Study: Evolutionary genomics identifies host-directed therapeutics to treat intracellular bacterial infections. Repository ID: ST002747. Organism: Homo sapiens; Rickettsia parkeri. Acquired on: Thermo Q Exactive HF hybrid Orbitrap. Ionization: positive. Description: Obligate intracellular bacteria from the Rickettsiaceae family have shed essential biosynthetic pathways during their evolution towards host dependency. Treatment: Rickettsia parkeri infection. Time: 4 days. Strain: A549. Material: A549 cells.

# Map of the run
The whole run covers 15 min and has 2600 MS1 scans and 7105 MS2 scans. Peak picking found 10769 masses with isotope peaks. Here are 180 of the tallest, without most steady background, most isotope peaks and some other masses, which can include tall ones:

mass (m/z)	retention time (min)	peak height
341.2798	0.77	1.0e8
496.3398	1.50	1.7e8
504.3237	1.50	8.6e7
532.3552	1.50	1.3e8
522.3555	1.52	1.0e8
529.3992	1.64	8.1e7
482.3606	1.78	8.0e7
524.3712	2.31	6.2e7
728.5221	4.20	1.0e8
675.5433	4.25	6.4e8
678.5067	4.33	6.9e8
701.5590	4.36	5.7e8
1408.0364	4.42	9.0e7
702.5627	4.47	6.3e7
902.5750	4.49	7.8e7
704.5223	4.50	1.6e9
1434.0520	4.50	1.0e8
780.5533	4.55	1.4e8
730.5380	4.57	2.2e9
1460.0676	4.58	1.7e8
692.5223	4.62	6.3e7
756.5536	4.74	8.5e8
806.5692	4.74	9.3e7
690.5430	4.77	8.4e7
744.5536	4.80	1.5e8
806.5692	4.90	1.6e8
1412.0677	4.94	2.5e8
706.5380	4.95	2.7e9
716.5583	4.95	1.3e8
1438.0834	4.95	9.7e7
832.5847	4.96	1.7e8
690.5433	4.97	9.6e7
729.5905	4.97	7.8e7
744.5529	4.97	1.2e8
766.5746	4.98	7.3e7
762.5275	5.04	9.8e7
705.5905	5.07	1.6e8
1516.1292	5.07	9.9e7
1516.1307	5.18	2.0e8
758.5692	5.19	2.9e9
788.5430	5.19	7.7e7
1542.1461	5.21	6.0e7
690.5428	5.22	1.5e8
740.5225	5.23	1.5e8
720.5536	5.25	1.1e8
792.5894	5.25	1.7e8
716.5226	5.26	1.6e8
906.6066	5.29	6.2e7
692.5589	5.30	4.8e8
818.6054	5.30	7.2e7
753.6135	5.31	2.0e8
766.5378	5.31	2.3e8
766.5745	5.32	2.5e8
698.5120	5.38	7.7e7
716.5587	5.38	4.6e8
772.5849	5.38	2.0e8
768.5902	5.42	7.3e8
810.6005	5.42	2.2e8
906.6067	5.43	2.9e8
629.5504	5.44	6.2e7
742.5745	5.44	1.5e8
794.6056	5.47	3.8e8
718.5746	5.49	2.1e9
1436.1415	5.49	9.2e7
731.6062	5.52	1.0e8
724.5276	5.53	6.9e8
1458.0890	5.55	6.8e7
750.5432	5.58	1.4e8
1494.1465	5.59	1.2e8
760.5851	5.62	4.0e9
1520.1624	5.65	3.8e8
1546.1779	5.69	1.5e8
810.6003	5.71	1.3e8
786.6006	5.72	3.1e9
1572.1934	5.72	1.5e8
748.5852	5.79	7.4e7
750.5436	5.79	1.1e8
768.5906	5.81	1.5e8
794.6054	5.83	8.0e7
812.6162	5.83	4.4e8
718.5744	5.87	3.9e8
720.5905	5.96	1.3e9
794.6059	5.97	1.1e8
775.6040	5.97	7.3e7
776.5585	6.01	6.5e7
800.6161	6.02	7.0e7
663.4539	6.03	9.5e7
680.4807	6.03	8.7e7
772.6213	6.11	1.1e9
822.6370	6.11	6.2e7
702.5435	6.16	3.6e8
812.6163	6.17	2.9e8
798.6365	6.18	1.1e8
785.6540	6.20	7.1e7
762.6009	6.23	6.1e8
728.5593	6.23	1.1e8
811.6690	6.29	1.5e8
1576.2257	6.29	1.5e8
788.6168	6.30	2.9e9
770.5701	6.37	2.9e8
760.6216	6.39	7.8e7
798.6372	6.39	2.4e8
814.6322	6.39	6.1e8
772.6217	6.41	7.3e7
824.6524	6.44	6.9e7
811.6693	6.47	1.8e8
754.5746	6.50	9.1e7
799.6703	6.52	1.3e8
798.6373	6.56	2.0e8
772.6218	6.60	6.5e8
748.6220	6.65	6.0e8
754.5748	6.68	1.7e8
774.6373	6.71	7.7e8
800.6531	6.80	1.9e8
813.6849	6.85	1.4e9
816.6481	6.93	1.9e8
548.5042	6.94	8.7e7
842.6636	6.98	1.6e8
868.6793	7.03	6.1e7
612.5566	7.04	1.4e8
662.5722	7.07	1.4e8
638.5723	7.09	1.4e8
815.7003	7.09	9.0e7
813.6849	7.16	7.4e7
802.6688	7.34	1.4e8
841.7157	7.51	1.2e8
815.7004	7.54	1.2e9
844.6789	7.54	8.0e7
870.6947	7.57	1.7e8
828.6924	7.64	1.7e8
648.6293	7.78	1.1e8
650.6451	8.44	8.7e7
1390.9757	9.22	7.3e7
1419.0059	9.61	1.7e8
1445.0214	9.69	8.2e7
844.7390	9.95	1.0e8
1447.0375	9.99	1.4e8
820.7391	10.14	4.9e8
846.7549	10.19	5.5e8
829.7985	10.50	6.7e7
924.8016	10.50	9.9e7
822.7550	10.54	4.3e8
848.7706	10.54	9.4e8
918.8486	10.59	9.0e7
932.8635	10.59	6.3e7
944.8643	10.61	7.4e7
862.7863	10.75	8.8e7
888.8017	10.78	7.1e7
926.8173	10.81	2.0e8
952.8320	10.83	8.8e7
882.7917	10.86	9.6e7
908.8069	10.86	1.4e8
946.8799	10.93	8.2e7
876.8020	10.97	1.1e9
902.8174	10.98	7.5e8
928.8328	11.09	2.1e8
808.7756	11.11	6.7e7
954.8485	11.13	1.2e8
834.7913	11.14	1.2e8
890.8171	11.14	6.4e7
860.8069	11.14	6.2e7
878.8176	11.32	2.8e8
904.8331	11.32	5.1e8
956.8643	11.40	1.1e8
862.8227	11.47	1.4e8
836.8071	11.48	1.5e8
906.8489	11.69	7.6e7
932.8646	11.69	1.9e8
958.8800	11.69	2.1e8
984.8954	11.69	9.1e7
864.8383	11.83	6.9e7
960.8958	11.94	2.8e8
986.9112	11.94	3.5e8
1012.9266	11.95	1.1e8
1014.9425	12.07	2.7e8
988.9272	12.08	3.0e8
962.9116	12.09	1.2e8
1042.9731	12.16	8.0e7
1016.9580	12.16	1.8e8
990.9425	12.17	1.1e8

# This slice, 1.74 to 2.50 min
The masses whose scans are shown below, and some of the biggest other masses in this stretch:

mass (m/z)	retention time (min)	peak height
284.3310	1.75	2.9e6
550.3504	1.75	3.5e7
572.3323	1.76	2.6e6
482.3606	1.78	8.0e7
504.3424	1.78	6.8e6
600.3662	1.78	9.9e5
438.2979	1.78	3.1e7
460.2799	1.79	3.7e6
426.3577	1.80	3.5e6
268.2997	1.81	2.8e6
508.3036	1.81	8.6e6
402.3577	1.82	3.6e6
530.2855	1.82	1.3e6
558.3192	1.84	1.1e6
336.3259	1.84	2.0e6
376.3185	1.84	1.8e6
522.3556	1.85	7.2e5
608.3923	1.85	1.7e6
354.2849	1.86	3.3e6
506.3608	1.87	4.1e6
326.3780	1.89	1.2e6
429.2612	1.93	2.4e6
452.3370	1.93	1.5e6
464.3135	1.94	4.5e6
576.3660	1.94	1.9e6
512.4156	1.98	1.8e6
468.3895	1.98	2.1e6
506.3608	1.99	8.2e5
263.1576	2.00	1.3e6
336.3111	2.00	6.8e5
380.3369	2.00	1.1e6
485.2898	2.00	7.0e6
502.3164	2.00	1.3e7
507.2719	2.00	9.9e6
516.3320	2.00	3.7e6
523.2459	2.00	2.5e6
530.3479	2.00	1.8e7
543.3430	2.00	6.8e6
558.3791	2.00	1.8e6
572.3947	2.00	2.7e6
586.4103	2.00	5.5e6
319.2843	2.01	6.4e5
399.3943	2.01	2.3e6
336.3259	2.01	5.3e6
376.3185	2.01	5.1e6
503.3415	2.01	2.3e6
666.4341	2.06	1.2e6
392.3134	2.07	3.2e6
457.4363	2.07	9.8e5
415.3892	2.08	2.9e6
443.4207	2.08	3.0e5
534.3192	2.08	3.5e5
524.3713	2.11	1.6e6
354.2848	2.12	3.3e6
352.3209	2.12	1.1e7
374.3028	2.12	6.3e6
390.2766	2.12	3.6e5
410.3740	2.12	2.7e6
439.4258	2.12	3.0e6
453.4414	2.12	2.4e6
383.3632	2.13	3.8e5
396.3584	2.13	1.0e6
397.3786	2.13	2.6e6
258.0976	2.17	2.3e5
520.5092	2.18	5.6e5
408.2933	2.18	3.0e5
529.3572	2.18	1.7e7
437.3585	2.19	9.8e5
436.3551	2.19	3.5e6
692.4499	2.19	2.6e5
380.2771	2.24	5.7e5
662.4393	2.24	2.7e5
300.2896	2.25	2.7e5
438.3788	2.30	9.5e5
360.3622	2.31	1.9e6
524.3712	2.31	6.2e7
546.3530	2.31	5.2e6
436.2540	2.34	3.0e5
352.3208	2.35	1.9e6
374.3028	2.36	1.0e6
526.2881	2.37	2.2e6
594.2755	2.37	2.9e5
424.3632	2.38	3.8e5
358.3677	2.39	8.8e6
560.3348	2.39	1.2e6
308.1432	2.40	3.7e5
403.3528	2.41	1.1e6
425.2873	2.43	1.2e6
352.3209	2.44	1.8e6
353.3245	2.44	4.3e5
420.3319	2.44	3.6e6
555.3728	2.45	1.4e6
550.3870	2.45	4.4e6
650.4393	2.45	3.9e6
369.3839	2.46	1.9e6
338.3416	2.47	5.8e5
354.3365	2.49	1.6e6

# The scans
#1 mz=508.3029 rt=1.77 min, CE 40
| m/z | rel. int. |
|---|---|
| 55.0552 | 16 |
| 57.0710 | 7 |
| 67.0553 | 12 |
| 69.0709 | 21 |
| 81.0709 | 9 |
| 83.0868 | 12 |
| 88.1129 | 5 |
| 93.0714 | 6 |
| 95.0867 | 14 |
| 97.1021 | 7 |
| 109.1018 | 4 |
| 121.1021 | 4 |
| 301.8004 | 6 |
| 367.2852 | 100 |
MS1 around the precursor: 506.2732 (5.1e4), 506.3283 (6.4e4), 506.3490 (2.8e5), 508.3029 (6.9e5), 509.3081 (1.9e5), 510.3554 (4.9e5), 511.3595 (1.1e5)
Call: Ion formula C24H47NO8P+; adduct and structure open.

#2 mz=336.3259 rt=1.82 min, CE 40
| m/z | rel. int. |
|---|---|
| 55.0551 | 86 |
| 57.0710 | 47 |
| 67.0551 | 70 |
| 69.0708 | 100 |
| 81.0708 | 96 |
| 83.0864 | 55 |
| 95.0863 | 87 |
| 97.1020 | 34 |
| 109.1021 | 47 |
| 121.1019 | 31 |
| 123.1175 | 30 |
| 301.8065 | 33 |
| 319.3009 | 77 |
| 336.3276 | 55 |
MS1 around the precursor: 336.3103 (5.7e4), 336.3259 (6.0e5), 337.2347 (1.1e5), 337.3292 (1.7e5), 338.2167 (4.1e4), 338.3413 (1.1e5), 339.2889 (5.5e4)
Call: Ion formula C22H42NO+; adduct and structure open. Confidence 0.99.
Peak assignments:
- m/z 55.0551 C4H7+
- m/z 57.0710 C4H9+
- m/z 67.0551 C5H7+
- m/z 69.0708 C5H9+
- m/z 81.0708 C6H9+
- m/z 83.0864 C6H11+
- m/z 95.0863 C7H11+
- m/z 97.1020 C7H13+
- m/z 109.1021 C8H13+
- m/z 121.1019 C9H13+
- m/z 123.1175 C9H15+
- m/z 319.3009 C22H39O+
- m/z 336.3276 C22H42NO+ (precursor)

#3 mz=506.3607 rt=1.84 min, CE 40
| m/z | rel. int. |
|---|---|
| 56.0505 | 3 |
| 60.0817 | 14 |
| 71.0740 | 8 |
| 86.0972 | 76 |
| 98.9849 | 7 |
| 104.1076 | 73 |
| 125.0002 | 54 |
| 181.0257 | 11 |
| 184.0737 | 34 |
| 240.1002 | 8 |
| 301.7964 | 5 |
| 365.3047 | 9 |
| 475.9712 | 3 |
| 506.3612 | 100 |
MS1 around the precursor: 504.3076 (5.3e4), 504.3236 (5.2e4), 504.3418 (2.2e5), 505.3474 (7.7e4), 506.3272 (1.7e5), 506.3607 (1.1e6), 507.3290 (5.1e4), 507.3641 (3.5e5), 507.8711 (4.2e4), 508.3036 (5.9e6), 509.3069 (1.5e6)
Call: C26H53NO6P+; most likely C26H52NO6P as [M+H]+. No structure assigned. Confidence 0.94. Likely class: Glycerophospholipids.
Peak assignments:
- m/z 56.0505 C3H6N+
- m/z 60.0817 C3H10N+
- m/z 86.0972 C5H12N+
- m/z 98.9849 H4O4P+
- m/z 104.1076 C5H14NO+
- m/z 125.0002 C2H6O4P+
- m/z 184.0737 C5H15NO4P+
- m/z 240.1002 C8H19NO5P+
- m/z 506.3612 C26H53NO6P+ (precursor)

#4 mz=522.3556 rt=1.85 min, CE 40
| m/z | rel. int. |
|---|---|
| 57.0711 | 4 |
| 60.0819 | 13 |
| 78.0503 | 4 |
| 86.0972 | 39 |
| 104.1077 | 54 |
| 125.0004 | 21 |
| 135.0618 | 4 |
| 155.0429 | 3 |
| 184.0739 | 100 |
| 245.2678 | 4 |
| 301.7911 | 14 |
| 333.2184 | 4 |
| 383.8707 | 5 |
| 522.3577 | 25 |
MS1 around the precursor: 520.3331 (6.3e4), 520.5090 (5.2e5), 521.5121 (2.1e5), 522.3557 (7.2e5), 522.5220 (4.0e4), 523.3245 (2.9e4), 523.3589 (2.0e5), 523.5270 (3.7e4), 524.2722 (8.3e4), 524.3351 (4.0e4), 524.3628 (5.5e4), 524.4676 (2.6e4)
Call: lysophosphatidylcholine; LPC 18:1; C26H52NO7P; [M+H]+. Double-bond position and branching are not determined.
Peak assignments:
- m/z 57.0711 C4H9+
- m/z 60.0819 C3H10N+
- m/z 86.0972 C5H12N+
- m/z 104.1077 C5H14NO+
- m/z 125.0004 C2H6O4P+
- m/z 184.0739 C5H15NO4P+
- m/z 522.3577 C26H53NO7P+ (precursor)

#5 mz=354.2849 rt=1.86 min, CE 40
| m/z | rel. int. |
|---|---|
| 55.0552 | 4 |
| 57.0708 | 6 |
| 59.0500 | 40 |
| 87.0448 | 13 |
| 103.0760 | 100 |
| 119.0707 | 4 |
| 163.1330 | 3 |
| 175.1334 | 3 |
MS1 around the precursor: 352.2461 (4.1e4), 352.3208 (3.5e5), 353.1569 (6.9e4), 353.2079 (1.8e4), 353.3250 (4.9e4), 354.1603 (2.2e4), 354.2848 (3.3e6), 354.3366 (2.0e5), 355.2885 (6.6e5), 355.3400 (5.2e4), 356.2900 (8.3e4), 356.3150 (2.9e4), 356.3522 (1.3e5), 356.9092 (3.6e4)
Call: C17H40NO6+; most likely C17H36O6 as [M+NH4]+. No structure assigned. Confidence 0.95. Likely class: Organooxygen compounds.
Chance of each structure for C17H36O6 [M+NH4]+:
- CCCCOCCOCCOCOCCOCCOCCCC: 38%
- other: 62%
Peak assignments:
- m/z 57.0708 C4H9+
- m/z 59.0500 C3H7O+
- m/z 87.0448 C4H7O2+
- m/z 103.0760 C5H11O2+

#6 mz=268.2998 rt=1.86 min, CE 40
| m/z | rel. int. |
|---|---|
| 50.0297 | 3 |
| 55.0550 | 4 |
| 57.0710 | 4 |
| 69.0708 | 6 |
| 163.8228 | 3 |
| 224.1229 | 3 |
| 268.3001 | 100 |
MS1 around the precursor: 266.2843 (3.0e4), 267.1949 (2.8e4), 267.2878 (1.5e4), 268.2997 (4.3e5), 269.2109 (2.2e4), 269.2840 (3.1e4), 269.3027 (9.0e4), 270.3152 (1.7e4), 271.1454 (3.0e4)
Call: Ion formula C18H38N+; adduct and structure open. Confidence 0.99.
Peak assignments:
- m/z 55.0550 C4H7+
- m/z 57.0710 C4H9+
- m/z 69.0708 C5H9+
- m/z 268.3001 C18H38N+ (precursor)

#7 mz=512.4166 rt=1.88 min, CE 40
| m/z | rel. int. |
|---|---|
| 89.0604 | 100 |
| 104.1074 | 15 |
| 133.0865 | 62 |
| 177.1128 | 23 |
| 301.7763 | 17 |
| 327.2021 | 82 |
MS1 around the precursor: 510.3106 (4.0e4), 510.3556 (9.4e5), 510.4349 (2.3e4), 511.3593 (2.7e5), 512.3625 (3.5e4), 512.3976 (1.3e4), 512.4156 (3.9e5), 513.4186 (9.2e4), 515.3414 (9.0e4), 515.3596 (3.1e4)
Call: C26H58NO8+; most likely C26H54O8 as [M+NH4]+. No structure assigned. Confidence 0.95. Likely class: Organooxygen compounds.
Peak assignments:
- m/z 89.0604 C4H9O2+
- m/z 133.0865 C6H13O3+
- m/z 177.1128 C8H17O4+

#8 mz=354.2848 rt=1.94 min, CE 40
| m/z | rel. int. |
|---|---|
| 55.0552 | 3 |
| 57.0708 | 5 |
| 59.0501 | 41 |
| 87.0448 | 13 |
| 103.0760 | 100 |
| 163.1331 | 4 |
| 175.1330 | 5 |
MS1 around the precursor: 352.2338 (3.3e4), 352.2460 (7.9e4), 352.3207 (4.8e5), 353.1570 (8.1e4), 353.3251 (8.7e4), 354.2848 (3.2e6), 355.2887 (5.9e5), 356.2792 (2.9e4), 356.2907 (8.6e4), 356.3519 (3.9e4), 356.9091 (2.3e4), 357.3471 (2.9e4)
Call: C17H40NO6+; most likely C17H36O6 as [M+NH4]+. No structure assigned. Confidence 0.95. Likely class: Organooxygen compounds.
Chance of each structure for C17H36O6 [M+NH4]+:
- CCCCOCCOCCOCOCCOCCOCCCC: 38%
- other: 62%
Peak assignments:
- m/z 57.0708 C4H9+
- m/z 59.0501 C3H7O+
- m/z 87.0448 C4H7O2+
- m/z 103.0760 C5H11O2+
- m/z 175.1330 C9H19O3+

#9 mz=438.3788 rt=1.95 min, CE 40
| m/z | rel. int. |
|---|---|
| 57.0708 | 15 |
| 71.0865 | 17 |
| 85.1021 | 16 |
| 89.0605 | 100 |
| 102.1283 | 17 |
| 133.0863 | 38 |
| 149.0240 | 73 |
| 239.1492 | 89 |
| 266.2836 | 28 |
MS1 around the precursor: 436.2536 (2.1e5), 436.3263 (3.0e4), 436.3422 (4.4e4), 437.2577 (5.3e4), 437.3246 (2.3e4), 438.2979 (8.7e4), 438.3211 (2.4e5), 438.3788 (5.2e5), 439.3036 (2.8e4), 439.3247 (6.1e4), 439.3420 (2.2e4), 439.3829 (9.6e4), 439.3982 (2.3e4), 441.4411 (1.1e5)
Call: C23H52NO6+; most likely C23H48O6 as [M+NH4]+. No structure assigned. Confidence 0.93. Likely class: Organooxygen compounds.
Chance of each structure for C23H48O6 [M+NH4]+:
- 2-[2-[2-[2-(2-tridecoxyethoxy)ethoxy]ethoxy]ethoxy]ethanol, CCCCCCCCCCCCCOCCOCCOCCOCCOCCO: 27%
- other: 73%
Peak assignments:
- m/z 57.0708 C4H9+
- m/z 71.0865 C5H11+
- m/z 85.1021 C6H13+

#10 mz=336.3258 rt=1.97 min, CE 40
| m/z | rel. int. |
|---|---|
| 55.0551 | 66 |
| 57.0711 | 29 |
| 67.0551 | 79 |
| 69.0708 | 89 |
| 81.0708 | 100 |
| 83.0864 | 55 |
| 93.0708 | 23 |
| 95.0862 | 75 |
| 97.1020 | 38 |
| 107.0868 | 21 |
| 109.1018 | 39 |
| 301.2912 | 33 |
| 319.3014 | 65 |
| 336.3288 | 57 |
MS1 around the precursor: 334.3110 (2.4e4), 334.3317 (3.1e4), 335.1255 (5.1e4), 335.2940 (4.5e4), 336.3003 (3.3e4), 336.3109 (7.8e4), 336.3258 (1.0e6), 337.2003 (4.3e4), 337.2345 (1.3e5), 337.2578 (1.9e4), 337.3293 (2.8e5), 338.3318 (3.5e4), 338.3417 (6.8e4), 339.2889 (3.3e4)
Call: Ion formula C22H42NO+; adduct and structure open. Confidence 0.99.
Peak assignments:
- m/z 55.0551 C4H7+
- m/z 57.0711 C4H9+
- m/z 67.0551 C5H7+
- m/z 69.0708 C5H9+
- m/z 81.0708 C6H9+
- m/z 83.0864 C6H11+
- m/z 93.0708 C7H9+
- m/z 95.0862 C7H11+
- m/z 97.1020 C7H13+
- m/z 107.0868 C8H11+
- m/z 109.1018 C8H13+
- m/z 301.2912 C22H37+
- m/z 319.3014 C22H39O+
- m/z 336.3288 C22H42NO+ (precursor)

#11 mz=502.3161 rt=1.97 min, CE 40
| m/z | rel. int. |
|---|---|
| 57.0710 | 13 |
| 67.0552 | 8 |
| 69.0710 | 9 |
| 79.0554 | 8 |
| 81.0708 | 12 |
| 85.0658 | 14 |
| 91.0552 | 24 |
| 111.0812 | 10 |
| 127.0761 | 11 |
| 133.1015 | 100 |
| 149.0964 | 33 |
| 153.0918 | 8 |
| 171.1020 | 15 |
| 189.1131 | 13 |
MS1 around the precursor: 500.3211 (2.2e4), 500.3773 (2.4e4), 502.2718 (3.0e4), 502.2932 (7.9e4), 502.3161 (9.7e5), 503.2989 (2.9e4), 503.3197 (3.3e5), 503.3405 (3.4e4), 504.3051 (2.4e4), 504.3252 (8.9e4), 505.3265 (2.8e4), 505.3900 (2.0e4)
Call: Likely CCCc1ccc(C2OC(C(O)CO)C3OC(c4ccc(CCC)cc4)OC(CCC)C3O2)cc1 (C29H40O6, [M+NH4]+). Confidence 0.79. Likely class: Benzene and substituted derivatives.
Chance of each structure for C29H40O6 [M+NH4]+:
- CCCc1ccc(C2OC(C(O)CO)C3OC(c4ccc(CCC)cc4)OC(CCC)C3O2)cc1: 79%
- other: 21%
Peak assignments:
- m/z 57.0710 C4H9+
- m/z 67.0552 C5H7+
- m/z 69.0710 C5H9+
- m/z 79.0554 C6H7+
- m/z 81.0708 C6H9+
- m/z 85.0658 C5H9O+
- m/z 91.0552 C7H7+ benzyl/tropylium
- m/z 111.0812 C7H11O+
- m/z 127.0761 C7H11O2+
- m/z 133.1015 C10H13+
- m/z 149.0964 C10H13O+
- m/z 153.0918 C9H13O2+
- m/z 171.1020 C9H15O3+
- m/z 189.1131 C9H17O4+

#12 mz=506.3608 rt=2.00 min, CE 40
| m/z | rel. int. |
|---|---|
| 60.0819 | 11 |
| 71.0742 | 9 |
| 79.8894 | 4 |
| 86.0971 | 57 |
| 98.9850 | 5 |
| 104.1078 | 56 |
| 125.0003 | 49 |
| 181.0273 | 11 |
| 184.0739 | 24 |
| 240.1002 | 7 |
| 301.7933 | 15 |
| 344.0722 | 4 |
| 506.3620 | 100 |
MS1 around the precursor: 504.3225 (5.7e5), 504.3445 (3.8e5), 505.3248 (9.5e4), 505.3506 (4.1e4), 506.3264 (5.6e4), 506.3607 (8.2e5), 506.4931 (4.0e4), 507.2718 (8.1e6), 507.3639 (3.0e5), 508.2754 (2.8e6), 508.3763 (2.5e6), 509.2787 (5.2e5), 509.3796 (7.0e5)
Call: C26H53NO6P+; most likely C26H52NO6P as [M+H]+. No structure assigned. Confidence 0.94. Likely class: Glycerophospholipids.
Peak assignments:
- m/z 60.0819 C3H10N+
- m/z 86.0971 C5H12N+
- m/z 98.9850 H4O4P+
- m/z 104.1078 C5H14NO+
- m/z 125.0003 C2H6O4P+
- m/z 181.0273 C5H10O5P+
- m/z 184.0739 C5H15NO4P+
- m/z 240.1002 C8H19NO5P+
- m/z 506.3620 C26H53NO6P+ (precursor)

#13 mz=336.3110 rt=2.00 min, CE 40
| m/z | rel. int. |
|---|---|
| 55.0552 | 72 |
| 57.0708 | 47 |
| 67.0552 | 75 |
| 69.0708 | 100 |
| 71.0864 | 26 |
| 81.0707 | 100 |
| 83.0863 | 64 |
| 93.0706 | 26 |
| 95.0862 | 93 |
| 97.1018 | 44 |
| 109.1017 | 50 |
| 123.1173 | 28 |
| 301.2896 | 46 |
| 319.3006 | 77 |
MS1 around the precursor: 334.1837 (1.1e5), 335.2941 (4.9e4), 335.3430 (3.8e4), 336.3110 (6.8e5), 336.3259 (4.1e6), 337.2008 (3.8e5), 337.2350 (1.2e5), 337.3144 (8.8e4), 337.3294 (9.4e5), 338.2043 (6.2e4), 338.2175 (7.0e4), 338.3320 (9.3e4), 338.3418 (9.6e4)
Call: C18H42NO4+; most likely C18H38O4 as [M+NH4]+. No structure assigned. Confidence 0.77. The spectrum may be mixed.
Peak assignments:
- m/z 55.0552 C4H7+
- m/z 57.0708 C4H9+
- m/z 67.0552 C5H7+
- m/z 69.0708 C5H9+
- m/z 71.0864 C5H11+
- m/z 81.0707 C6H9+
- m/z 83.0863 C6H11+
- m/z 93.0706 C7H9+
- m/z 95.0862 C7H11+
- m/z 97.1018 C7H13+
- m/z 109.1017 C8H13+
- m/z 123.1173 C9H15+

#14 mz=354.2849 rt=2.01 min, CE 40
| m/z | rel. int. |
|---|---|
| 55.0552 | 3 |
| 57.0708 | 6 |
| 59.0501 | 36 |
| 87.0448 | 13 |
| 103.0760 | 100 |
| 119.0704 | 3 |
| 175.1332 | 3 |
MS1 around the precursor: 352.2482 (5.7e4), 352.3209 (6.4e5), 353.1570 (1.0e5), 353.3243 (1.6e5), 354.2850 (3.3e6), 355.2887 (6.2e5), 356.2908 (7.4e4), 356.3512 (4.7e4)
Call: C17H40NO6+; most likely C17H36O6 as [M+NH4]+. No structure assigned. Confidence 0.95. Likely class: Organooxygen compounds.
Chance of each structure for C17H36O6 [M+NH4]+:
- CCCCOCCOCCOCOCCOCCOCCCC: 38%
- other: 62%
Peak assignments:
- m/z 57.0708 C4H9+
- m/z 59.0501 C3H7O+
- m/z 87.0448 C4H7O2+
- m/z 103.0760 C5H11O2+

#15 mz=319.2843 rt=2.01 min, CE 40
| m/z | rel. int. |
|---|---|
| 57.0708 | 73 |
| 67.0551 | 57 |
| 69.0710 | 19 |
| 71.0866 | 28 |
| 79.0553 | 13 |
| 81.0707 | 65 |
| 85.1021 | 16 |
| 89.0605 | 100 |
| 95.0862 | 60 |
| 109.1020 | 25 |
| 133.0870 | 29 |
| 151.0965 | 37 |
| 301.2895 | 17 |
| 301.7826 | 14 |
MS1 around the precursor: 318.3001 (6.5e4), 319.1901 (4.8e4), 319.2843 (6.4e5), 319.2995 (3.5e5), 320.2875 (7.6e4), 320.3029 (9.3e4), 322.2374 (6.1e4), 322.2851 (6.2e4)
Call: Comes out with scan 13, and together they fit one molecule, C18H38O4, as [M+NH4]+ there and [M+H]+ here. Likely Triethylene Glycol Monododecyl Ether, CCCCCCCCCCCCOCCOCCOCCO or a close isomer (C18H38O4, [M+H]+). Confidence 0.77. Likely class: Organooxygen compounds.
Peak assignments:
- m/z 57.0708 C4H9+
- m/z 67.0551 C5H7+
- m/z 69.0710 C5H9+
- m/z 71.0866 C5H11+
- m/z 79.0553 C6H7+
- m/z 81.0707 C6H9+
- m/z 85.1021 C6H13+
- m/z 95.0862 C7H11+
- m/z 109.1020 C8H13+
- m/z 151.0965 C6H15O4+

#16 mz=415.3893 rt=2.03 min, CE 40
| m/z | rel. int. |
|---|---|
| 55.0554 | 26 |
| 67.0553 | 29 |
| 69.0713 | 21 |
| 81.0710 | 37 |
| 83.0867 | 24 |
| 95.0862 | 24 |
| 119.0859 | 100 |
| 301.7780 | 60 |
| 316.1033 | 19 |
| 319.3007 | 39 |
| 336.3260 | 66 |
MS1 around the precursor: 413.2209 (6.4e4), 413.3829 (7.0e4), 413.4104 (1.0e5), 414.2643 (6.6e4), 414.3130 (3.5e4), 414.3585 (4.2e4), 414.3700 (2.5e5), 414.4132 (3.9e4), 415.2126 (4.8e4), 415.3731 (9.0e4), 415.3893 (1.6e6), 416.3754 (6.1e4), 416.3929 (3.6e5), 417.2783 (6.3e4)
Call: Ion formula C24H51N2O3+; adduct and structure open. Another ion of the same compound would help confirm this. Confidence 0.91.
Peak assignments:
- m/z 55.0554 C4H7+
- m/z 67.0553 C5H7+
- m/z 69.0713 C5H9+
- m/z 81.0710 C6H9+
- m/z 83.0867 C6H11+
- m/z 95.0862 C7H11+
- m/z 119.0859 C9H11+
- m/z 319.3007 C22H39O+

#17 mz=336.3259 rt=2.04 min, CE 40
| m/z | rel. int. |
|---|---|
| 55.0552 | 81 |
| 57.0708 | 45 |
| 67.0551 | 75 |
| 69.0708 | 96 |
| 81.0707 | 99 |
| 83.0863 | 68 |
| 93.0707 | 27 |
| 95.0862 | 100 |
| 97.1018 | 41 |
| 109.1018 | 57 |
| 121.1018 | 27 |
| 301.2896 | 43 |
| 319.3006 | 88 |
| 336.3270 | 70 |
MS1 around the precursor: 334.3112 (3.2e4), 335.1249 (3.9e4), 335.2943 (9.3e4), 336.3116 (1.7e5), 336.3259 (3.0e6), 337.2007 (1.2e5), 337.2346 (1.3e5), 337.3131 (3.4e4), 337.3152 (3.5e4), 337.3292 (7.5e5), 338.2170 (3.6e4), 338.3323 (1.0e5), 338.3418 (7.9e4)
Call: Tentatively the lipid FA 22:2 amide (C22H41NO, [M+H]+). Confidence 0.92.
Peak assignments:
- m/z 55.0552 C4H7+
- m/z 57.0708 C4H9+
- m/z 67.0551 C5H7+
- m/z 69.0708 C5H9+
- m/z 81.0707 C6H9+
- m/z 83.0863 C6H11+
- m/z 93.0707 C7H9+
- m/z 95.0862 C7H11+
- m/z 97.1018 C7H13+
- m/z 109.1018 C8H13+
- m/z 121.1018 C9H13+
- m/z 319.3006 C22H39O+
- m/z 336.3270 C22H42NO+ (precursor)

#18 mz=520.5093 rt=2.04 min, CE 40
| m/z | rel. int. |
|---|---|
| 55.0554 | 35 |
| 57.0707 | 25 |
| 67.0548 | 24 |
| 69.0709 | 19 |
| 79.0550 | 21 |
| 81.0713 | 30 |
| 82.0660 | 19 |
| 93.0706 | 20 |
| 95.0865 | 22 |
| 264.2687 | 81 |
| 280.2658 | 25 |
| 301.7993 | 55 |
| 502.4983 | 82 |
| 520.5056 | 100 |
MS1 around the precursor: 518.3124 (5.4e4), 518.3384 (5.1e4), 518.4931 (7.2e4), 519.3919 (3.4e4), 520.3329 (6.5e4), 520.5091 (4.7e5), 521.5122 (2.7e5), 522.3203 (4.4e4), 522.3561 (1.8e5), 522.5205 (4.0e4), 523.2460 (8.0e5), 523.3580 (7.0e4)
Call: ceramide; Cer 18:1;O2/16:0; C34H67NO3; [M+H-H2O]+.
Peak assignments:
- m/z 55.0554 C4H7+
- m/z 57.0707 C4H9+
- m/z 67.0548 C5H7+
- m/z 69.0709 C5H9+
- m/z 79.0550 C6H7+
- m/z 81.0713 C6H9+
- m/z 82.0660 C5H8N+
- m/z 93.0706 C7H9+
- m/z 95.0865 C7H11+
- m/z 280.2658 C18H34NO+

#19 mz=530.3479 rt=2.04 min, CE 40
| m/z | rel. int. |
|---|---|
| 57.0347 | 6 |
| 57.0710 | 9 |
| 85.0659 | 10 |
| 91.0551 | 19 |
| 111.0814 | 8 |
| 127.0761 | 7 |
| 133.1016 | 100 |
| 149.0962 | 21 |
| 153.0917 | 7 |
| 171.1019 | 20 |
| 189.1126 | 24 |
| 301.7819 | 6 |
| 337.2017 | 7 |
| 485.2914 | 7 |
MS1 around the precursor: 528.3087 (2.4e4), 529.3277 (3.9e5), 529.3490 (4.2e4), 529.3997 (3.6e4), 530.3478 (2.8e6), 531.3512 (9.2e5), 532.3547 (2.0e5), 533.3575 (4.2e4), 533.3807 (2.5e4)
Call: C31H48NO6+; most likely C31H44O6 as [M+NH4]+. No structure assigned. Confidence 0.90. Likely class: Benzene and substituted derivatives.
Peak assignments:
- m/z 57.0347 C3H5O+
- m/z 57.0710 C4H9+
- m/z 85.0659 C5H9O+
- m/z 91.0551 C7H7+
- m/z 111.0814 C7H11O+
- m/z 127.0761 C7H11O2+
- m/z 133.1016 C10H13+
- m/z 149.0962 C10H13O+
- m/z 153.0917 C9H13O2+
- m/z 171.1019 C9H15O3+
- m/z 189.1126 C9H17O4+
- m/z 485.2914 C29H41O6+

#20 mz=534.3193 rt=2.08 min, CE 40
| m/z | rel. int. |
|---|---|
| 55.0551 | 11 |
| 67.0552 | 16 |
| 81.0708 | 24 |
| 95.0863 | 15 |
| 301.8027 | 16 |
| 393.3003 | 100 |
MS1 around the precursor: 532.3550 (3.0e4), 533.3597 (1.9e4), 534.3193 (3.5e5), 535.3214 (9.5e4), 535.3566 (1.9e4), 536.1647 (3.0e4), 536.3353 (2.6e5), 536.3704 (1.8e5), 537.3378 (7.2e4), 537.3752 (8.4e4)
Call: Ion formula C26H49NO8P+; adduct and structure open.

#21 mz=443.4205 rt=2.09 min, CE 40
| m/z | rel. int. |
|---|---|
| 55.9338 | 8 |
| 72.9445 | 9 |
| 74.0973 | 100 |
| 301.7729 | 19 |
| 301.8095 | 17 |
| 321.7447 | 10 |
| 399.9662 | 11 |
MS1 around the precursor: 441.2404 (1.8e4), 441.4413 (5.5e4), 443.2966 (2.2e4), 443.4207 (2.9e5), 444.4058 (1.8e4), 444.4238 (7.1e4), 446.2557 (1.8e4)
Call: Small ions: 74.0973 C4H12N+. Candidate ion formulas, none certain: C26H55N2O3+, score 0.36.

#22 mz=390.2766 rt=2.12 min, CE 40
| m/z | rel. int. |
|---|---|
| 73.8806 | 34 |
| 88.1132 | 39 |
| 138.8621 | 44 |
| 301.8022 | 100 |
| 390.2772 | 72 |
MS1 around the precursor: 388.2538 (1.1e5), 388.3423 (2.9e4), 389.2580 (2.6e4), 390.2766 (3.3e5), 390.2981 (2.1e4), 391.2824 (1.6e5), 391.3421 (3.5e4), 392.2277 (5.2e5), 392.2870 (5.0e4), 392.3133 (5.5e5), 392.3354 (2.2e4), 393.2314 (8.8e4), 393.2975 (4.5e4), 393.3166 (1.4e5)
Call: Ion formula C22H41KNO2+; adduct and structure open. Another ion of the same compound would help confirm this. Some main peaks are unassigned, so the spectrum may be mixed.

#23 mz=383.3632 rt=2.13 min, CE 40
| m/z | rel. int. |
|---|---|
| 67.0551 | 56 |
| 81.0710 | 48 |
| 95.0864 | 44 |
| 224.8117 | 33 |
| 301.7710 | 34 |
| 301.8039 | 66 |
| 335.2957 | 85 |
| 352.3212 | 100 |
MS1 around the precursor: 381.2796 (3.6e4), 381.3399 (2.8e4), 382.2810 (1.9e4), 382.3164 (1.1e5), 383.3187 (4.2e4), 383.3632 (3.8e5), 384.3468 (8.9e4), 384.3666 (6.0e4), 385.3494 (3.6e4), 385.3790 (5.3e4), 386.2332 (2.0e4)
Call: Tentative composition C23H47N2O2+. The call may need more than this one scan.

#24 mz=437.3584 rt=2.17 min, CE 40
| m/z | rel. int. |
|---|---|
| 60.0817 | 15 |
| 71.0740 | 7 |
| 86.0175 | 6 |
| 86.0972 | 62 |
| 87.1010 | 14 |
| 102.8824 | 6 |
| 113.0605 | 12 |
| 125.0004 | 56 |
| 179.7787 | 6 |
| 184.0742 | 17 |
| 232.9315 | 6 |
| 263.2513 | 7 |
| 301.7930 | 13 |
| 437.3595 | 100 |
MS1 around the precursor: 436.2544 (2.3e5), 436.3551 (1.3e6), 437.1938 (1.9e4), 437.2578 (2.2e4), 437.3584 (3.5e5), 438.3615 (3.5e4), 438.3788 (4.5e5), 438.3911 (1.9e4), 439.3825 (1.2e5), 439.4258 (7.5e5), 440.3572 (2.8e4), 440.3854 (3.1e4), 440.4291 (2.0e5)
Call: [M+H]+ of C23H50NO4P; a weak lead is 2-[hydroxy(octadecoxy)phosphoryl]oxyethyl-trimethylazanium, CCCCCCCCCCCCCCCCCCOP(=O)([O-])OCC[N+](C)(C)C or something close to it. Confidence 0.63. Likely class: Organonitrogen compounds. What was isolated is the M+1 isotope of that ion.

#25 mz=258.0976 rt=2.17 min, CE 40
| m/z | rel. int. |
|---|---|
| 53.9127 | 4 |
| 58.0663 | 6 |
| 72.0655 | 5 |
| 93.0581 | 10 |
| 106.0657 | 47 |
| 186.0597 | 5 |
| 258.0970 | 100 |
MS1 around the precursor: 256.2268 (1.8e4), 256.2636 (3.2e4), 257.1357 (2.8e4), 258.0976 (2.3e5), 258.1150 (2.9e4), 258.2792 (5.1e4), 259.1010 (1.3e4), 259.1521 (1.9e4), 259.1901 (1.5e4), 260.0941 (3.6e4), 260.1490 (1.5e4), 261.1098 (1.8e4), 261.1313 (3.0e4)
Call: Small ions: 106.0657 C7H8N+. Candidate ion formulas, none certain: C11H16NO6+, score 0.41.

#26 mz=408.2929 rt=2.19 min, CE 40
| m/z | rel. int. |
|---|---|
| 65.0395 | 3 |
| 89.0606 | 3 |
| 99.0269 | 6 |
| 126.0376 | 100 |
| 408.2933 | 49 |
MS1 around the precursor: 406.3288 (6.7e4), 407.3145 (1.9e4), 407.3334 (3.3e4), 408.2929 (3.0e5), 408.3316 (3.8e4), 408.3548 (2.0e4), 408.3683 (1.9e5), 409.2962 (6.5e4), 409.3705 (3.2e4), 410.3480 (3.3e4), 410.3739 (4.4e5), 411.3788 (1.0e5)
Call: Candidate ion formulas, none certain: C24H42NO2S+, score 0.34.

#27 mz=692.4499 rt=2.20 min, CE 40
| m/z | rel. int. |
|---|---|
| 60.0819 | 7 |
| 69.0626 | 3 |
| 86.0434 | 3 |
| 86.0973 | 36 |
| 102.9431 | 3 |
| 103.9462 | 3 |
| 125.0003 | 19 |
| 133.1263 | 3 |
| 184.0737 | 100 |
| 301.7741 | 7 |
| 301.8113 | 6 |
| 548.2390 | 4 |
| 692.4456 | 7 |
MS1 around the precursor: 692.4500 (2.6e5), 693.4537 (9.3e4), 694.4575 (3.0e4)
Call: Tentative composition C35H67NO10P+.
Peak assignments:
- m/z 60.0819 C3H10N+
- m/z 86.0973 C5H12N+
- m/z 125.0003 C2H6O4P+
- m/z 184.0737 C5H15NO4P+

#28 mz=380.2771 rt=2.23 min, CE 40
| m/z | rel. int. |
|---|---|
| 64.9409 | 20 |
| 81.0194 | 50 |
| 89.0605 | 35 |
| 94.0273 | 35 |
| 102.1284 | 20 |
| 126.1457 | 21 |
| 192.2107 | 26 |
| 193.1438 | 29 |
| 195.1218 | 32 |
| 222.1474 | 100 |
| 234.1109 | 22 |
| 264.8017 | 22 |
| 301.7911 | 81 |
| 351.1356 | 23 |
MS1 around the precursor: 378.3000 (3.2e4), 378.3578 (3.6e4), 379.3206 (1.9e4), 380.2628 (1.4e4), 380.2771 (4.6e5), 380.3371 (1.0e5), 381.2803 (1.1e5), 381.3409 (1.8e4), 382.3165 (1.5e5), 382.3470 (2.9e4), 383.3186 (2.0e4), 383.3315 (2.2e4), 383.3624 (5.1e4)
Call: Small ions: 102.1284 C6H16N+, 89.0605 C4H9O2+. Possible markers: 89.0605 (polyethylene glycol unit).

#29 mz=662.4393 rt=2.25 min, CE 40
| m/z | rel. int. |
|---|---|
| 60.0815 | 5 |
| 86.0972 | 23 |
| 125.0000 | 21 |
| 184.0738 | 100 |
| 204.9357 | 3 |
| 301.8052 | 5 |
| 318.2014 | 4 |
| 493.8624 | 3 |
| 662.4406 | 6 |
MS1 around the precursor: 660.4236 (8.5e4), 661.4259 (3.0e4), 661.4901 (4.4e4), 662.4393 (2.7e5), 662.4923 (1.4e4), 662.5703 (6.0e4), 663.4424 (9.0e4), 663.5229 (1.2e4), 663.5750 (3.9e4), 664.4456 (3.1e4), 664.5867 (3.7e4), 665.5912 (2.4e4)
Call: Likely the lipid PS O-28:2 (C34H64NO9P, [M+H]+). Confidence 0.72.
Peak assignments:
- m/z 60.0815 C3H10N+
- m/z 86.0972 C5H12N+
- m/z 125.0000 C2H6O4P+
- m/z 184.0738 C5H15NO4P+
- m/z 662.4406 C34H65NO9P+ (precursor)

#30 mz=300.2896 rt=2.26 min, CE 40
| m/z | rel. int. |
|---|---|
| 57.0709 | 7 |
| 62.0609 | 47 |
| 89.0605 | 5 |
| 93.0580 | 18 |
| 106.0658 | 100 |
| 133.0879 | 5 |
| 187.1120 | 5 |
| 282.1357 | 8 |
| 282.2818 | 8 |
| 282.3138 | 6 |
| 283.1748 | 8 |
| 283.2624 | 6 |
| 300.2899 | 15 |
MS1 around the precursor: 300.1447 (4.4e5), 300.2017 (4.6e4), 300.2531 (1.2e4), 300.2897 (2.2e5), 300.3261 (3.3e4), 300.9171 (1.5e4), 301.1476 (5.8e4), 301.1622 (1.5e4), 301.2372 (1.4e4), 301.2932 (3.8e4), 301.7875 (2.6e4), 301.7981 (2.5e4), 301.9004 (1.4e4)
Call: Ion formula C18H38NO2+; adduct and structure open. The spectrum may be mixed.

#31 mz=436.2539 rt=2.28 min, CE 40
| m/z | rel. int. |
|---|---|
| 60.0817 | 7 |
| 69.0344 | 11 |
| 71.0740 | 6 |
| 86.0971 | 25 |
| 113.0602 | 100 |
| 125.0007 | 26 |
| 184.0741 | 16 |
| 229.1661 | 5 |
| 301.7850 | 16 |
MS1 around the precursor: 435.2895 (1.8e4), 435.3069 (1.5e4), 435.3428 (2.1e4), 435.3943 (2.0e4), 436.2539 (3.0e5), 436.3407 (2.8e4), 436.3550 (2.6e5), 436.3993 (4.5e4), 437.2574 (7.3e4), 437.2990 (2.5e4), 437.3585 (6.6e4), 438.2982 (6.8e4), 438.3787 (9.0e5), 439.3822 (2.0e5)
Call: Ion formula C20H38NO9+; adduct and structure open. Confidence 0.95. Likely class: Carboxylic acids and derivatives. A better scan would help confirm this. The spectrum may be mixed.
Peak assignments:
- m/z 69.0344 C4H5O+
- m/z 113.0602 C6H9O2+

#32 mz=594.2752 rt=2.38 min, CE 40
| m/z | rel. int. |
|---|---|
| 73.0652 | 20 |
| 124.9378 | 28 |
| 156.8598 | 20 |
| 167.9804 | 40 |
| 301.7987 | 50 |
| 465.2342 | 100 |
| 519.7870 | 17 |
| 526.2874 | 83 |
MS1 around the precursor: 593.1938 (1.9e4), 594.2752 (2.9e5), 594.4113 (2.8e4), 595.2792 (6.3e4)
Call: Neutral losses: C5H7NO3 to 465.2342. Small ions: 73.0652 C4H9O+.

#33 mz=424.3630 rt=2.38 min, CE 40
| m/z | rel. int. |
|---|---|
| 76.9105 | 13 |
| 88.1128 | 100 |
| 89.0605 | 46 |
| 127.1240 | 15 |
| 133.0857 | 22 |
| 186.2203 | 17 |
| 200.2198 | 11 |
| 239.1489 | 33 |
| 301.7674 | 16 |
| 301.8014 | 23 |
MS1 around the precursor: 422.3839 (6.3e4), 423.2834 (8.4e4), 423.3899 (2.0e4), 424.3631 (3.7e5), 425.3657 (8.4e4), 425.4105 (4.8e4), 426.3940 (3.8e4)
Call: Tentative composition C22H50NO6+. A better scan would help confirm this.

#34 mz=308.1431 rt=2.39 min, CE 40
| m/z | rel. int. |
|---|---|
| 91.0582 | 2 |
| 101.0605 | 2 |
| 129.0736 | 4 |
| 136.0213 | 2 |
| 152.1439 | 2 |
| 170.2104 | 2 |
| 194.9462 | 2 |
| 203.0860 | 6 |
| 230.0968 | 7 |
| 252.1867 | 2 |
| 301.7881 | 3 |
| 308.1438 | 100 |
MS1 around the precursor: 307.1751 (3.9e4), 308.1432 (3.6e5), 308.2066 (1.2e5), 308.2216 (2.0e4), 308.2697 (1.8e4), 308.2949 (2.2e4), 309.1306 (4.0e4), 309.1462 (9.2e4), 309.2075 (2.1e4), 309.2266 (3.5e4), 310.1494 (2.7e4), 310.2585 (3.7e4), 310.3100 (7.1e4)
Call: Neutral losses: C6H6 to 230.0968. Small ions: 152.1439 C10H18N+, 101.0605 C5H9O2+. Candidate ion formulas, none certain: C15H22N3O2S+, score 0.37.

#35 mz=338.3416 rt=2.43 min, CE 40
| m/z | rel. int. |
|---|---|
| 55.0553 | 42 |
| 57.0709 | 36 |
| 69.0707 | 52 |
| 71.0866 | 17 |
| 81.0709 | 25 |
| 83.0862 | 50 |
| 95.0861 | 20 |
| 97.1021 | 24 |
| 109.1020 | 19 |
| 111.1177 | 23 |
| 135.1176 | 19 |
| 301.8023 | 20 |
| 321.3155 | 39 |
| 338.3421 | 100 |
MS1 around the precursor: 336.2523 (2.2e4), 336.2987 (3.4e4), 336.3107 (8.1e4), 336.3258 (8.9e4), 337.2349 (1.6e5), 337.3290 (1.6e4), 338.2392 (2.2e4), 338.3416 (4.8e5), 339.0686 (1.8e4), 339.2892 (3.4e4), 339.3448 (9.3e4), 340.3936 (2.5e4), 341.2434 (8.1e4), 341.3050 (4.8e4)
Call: Likely the lipid FA 22:1 amide (C22H43NO, [M+H]+). Confidence 0.81.
Peak assignments:
- m/z 55.0553 C4H7+
- m/z 57.0709 C4H9+
- m/z 69.0707 C5H9+
- m/z 71.0866 C5H11+
- m/z 81.0709 C6H9+
- m/z 83.0862 C6H11+
- m/z 95.0861 C7H11+
- m/z 97.1021 C7H13+
- m/z 109.1020 C8H13+
- m/z 111.1177 C8H15+
- m/z 135.1176 C10H15+
- m/z 338.3421 C22H44NO+ (precursor)

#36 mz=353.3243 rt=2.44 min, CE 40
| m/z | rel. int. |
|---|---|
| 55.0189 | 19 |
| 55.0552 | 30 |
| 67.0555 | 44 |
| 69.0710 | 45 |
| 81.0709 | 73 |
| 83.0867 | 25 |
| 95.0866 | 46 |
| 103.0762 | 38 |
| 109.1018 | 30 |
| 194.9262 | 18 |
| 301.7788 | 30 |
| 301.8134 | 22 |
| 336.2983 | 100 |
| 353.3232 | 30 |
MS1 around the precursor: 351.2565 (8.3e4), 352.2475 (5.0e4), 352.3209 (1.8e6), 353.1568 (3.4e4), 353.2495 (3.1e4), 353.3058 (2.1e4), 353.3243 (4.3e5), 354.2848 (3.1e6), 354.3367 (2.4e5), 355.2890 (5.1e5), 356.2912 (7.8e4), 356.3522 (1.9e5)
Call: Ion formula C22H42NO2+; adduct and structure open. Confidence 0.98. Likely class: Fatty Acyls. What was isolated is the M+1 isotope of that ion.

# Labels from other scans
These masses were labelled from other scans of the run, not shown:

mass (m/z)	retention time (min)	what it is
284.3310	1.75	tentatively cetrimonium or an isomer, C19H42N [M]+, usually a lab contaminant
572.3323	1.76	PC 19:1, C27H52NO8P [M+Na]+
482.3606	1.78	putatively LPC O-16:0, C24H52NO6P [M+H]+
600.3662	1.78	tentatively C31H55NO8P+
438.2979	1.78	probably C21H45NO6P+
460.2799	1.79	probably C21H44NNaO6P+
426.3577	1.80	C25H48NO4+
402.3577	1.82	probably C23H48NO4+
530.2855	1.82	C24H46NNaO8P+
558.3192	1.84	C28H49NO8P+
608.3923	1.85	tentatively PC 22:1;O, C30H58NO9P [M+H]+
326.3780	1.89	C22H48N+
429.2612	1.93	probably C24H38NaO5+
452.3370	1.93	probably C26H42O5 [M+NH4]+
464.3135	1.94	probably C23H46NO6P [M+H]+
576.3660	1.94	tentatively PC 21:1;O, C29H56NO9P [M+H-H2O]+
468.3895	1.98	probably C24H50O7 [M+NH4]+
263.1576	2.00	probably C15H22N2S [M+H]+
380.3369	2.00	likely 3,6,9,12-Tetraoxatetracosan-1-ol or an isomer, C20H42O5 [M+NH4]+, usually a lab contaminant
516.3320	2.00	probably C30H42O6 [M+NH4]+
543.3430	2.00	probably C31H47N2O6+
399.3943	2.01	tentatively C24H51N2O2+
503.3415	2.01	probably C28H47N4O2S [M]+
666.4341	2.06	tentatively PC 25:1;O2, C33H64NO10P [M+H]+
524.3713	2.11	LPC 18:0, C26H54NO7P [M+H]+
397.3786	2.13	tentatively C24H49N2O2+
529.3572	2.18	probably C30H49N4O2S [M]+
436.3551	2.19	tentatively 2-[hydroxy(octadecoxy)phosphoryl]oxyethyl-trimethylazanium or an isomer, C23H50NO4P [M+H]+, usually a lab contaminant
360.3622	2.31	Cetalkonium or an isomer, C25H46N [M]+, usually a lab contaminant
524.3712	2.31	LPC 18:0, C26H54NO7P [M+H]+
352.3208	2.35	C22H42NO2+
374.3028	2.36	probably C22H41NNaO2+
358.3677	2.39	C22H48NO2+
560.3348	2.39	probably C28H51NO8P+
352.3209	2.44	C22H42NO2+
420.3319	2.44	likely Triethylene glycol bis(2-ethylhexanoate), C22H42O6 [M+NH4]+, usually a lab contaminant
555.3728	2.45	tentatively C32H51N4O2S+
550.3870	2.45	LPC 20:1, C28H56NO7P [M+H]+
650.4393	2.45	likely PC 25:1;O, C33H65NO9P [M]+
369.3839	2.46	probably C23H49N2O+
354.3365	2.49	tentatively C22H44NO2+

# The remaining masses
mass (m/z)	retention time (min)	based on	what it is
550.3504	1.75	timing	probably [M+H]+ of the molecule that gives 572.3323 (PC 19:1)
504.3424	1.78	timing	probably [M+Na]+ of the molecule that gives 482.3606 (putatively LPC O-16:0)
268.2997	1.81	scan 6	C18H38N+
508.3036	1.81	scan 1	probably C24H47NO8P+
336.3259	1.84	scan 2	C22H42NO+
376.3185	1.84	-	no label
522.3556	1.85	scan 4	LPC 18:1, C26H52NO7P [M+H]+
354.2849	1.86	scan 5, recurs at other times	probably C17H36O6 [M+NH4]+ (perhaps background, or a peak's tail)
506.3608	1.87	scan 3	probably C26H52NO6P [M+H]+
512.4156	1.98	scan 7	probably C26H54O8 [M+NH4]+
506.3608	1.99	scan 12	probably C26H52NO6P [M+H]+
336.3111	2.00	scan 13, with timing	probably [M+NH4]+ of the molecule that gives 319.2843 (likely Triethylene Glycol Monododecyl Ether or an isomer), usually a lab contaminant
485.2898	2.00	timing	probably [M+H]+ of the molecule that gives 502.3164 (C29H40O6)
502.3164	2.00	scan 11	likely CCCc1ccc(C2OC(C(O)CO)C3OC(c4ccc(CCC)cc4)OC(CCC)C3O2)cc1, C29H40O6 [M+NH4]+
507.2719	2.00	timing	probably [M+Na]+ of the molecule that gives 502.3164 (C29H40O6)
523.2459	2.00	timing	probably [M+K]+ of the molecule that gives 502.3164 (C29H40O6)
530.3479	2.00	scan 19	probably C31H44O6 [M+NH4]+
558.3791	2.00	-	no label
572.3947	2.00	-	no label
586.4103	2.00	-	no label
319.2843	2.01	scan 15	likely Triethylene Glycol Monododecyl Ether or an isomer, C18H38O4 [M+H]+, usually a lab contaminant
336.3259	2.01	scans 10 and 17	tentatively FA 22:2 amide, C22H41NO [M+H]+, usually a lab contaminant
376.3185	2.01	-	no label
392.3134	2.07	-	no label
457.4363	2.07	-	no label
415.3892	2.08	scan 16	probably C24H51N2O3+
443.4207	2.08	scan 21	no label
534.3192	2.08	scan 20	probably C26H49NO8P+
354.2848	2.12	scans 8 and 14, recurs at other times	probably C17H36O6 [M+NH4]+ (perhaps background, or a peak's tail)
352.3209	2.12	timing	probably [M+H]+ of the molecule that gives 390.2766 (C22H41NO2)
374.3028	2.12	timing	probably [M+Na]+ of the molecule that gives 390.2766 (C22H41NO2)
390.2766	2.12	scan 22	probably C22H41KNO2+ (the spectrum may be mixed), which with 352.3209 and 374.3028 fits [M+K]+ of C22H41NO2
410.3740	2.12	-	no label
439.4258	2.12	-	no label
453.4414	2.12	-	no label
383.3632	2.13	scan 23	tentatively C23H47N2O2+
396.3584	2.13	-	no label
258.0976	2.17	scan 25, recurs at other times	no label (perhaps background, or a peak's tail)
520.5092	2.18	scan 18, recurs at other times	Cer 18:1;O2/16:0, C34H67NO3 [M+H-H2O]+ (perhaps background, or a peak's tail)
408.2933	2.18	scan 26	no label
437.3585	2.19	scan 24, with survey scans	probably an isotope peak of 436.3551
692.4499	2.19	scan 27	tentatively C35H67NO10P+
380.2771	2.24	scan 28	no label
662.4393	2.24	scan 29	likely PS O-28:2, C34H64NO9P [M+H]+
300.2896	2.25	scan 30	probably C18H38NO2+ (the spectrum may be mixed)
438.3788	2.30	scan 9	probably C23H48O6 [M+NH4]+
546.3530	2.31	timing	probably [M+Na]+ of the molecule that gives 524.3712 (LPC 18:0)
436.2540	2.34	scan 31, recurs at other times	probably C20H38NO9+ (the spectrum may be mixed) (perhaps background, or a peak's tail)
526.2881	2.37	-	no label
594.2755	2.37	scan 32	no label
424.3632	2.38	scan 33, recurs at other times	tentatively C22H50NO6+ (perhaps background, or a peak's tail)
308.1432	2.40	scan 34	no label
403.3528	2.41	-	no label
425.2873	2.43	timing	probably [M+Na]+ of the molecule that gives 420.3319 (likely Triethylene glycol bis(2-ethylhexanoate)), usually a lab contaminant
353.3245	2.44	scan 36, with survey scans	probably an isotope peak of 352.3209
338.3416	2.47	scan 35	likely FA 22:1 amide, C22H43NO [M+H]+, usually a lab contaminant

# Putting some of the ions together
- At 1.76 min, 2 masses probably come from one molecule, PC 19:1 (C27H52NO8P): 572.3323 [M+Na]+ and 550.3504 [M+H]+.
- At 1.78 min, 2 masses probably come from one molecule, putatively LPC O-16:0 (C24H52NO6P): 482.3606 [M+H]+ and 504.3424 [M+Na]+.
- At 2.00 min, 4 masses probably come from one molecule, likely CCCc1ccc(C2OC(C(O)CO)C3OC(c4ccc(CCC)cc4)OC(CCC)C3O2)cc1 (C29H40O6): 502.3164 [M+NH4]+, 485.2898 [M+H]+, 507.2719 [M+Na]+ and 523.2459 [M+K]+.
- At 2.01 min, 2 masses probably come from one molecule, likely Triethylene Glycol Monododecyl Ether or an isomer (C18H38O4), usually a lab contaminant: 319.2843 [M+H]+ and 336.3111 [M+NH4]+.
- At 2.12 min, 3 masses probably come from one molecule, C22H41NO2: 390.2766 [M+K]+, 352.3209 [M+H]+ and 374.3028 [M+Na]+.
- At 2.31 min, 2 masses probably come from one molecule, LPC 18:0 (C26H54NO7P): 524.3712 [M+H]+ and 546.3530 [M+Na]+.
- At 2.44 min, 2 masses probably come from one molecule, likely Triethylene glycol bis(2-ethylhexanoate) (C22H42O6), usually a lab contaminant: 420.3319 [M+NH4]+ and 425.2873 [M+Na]+.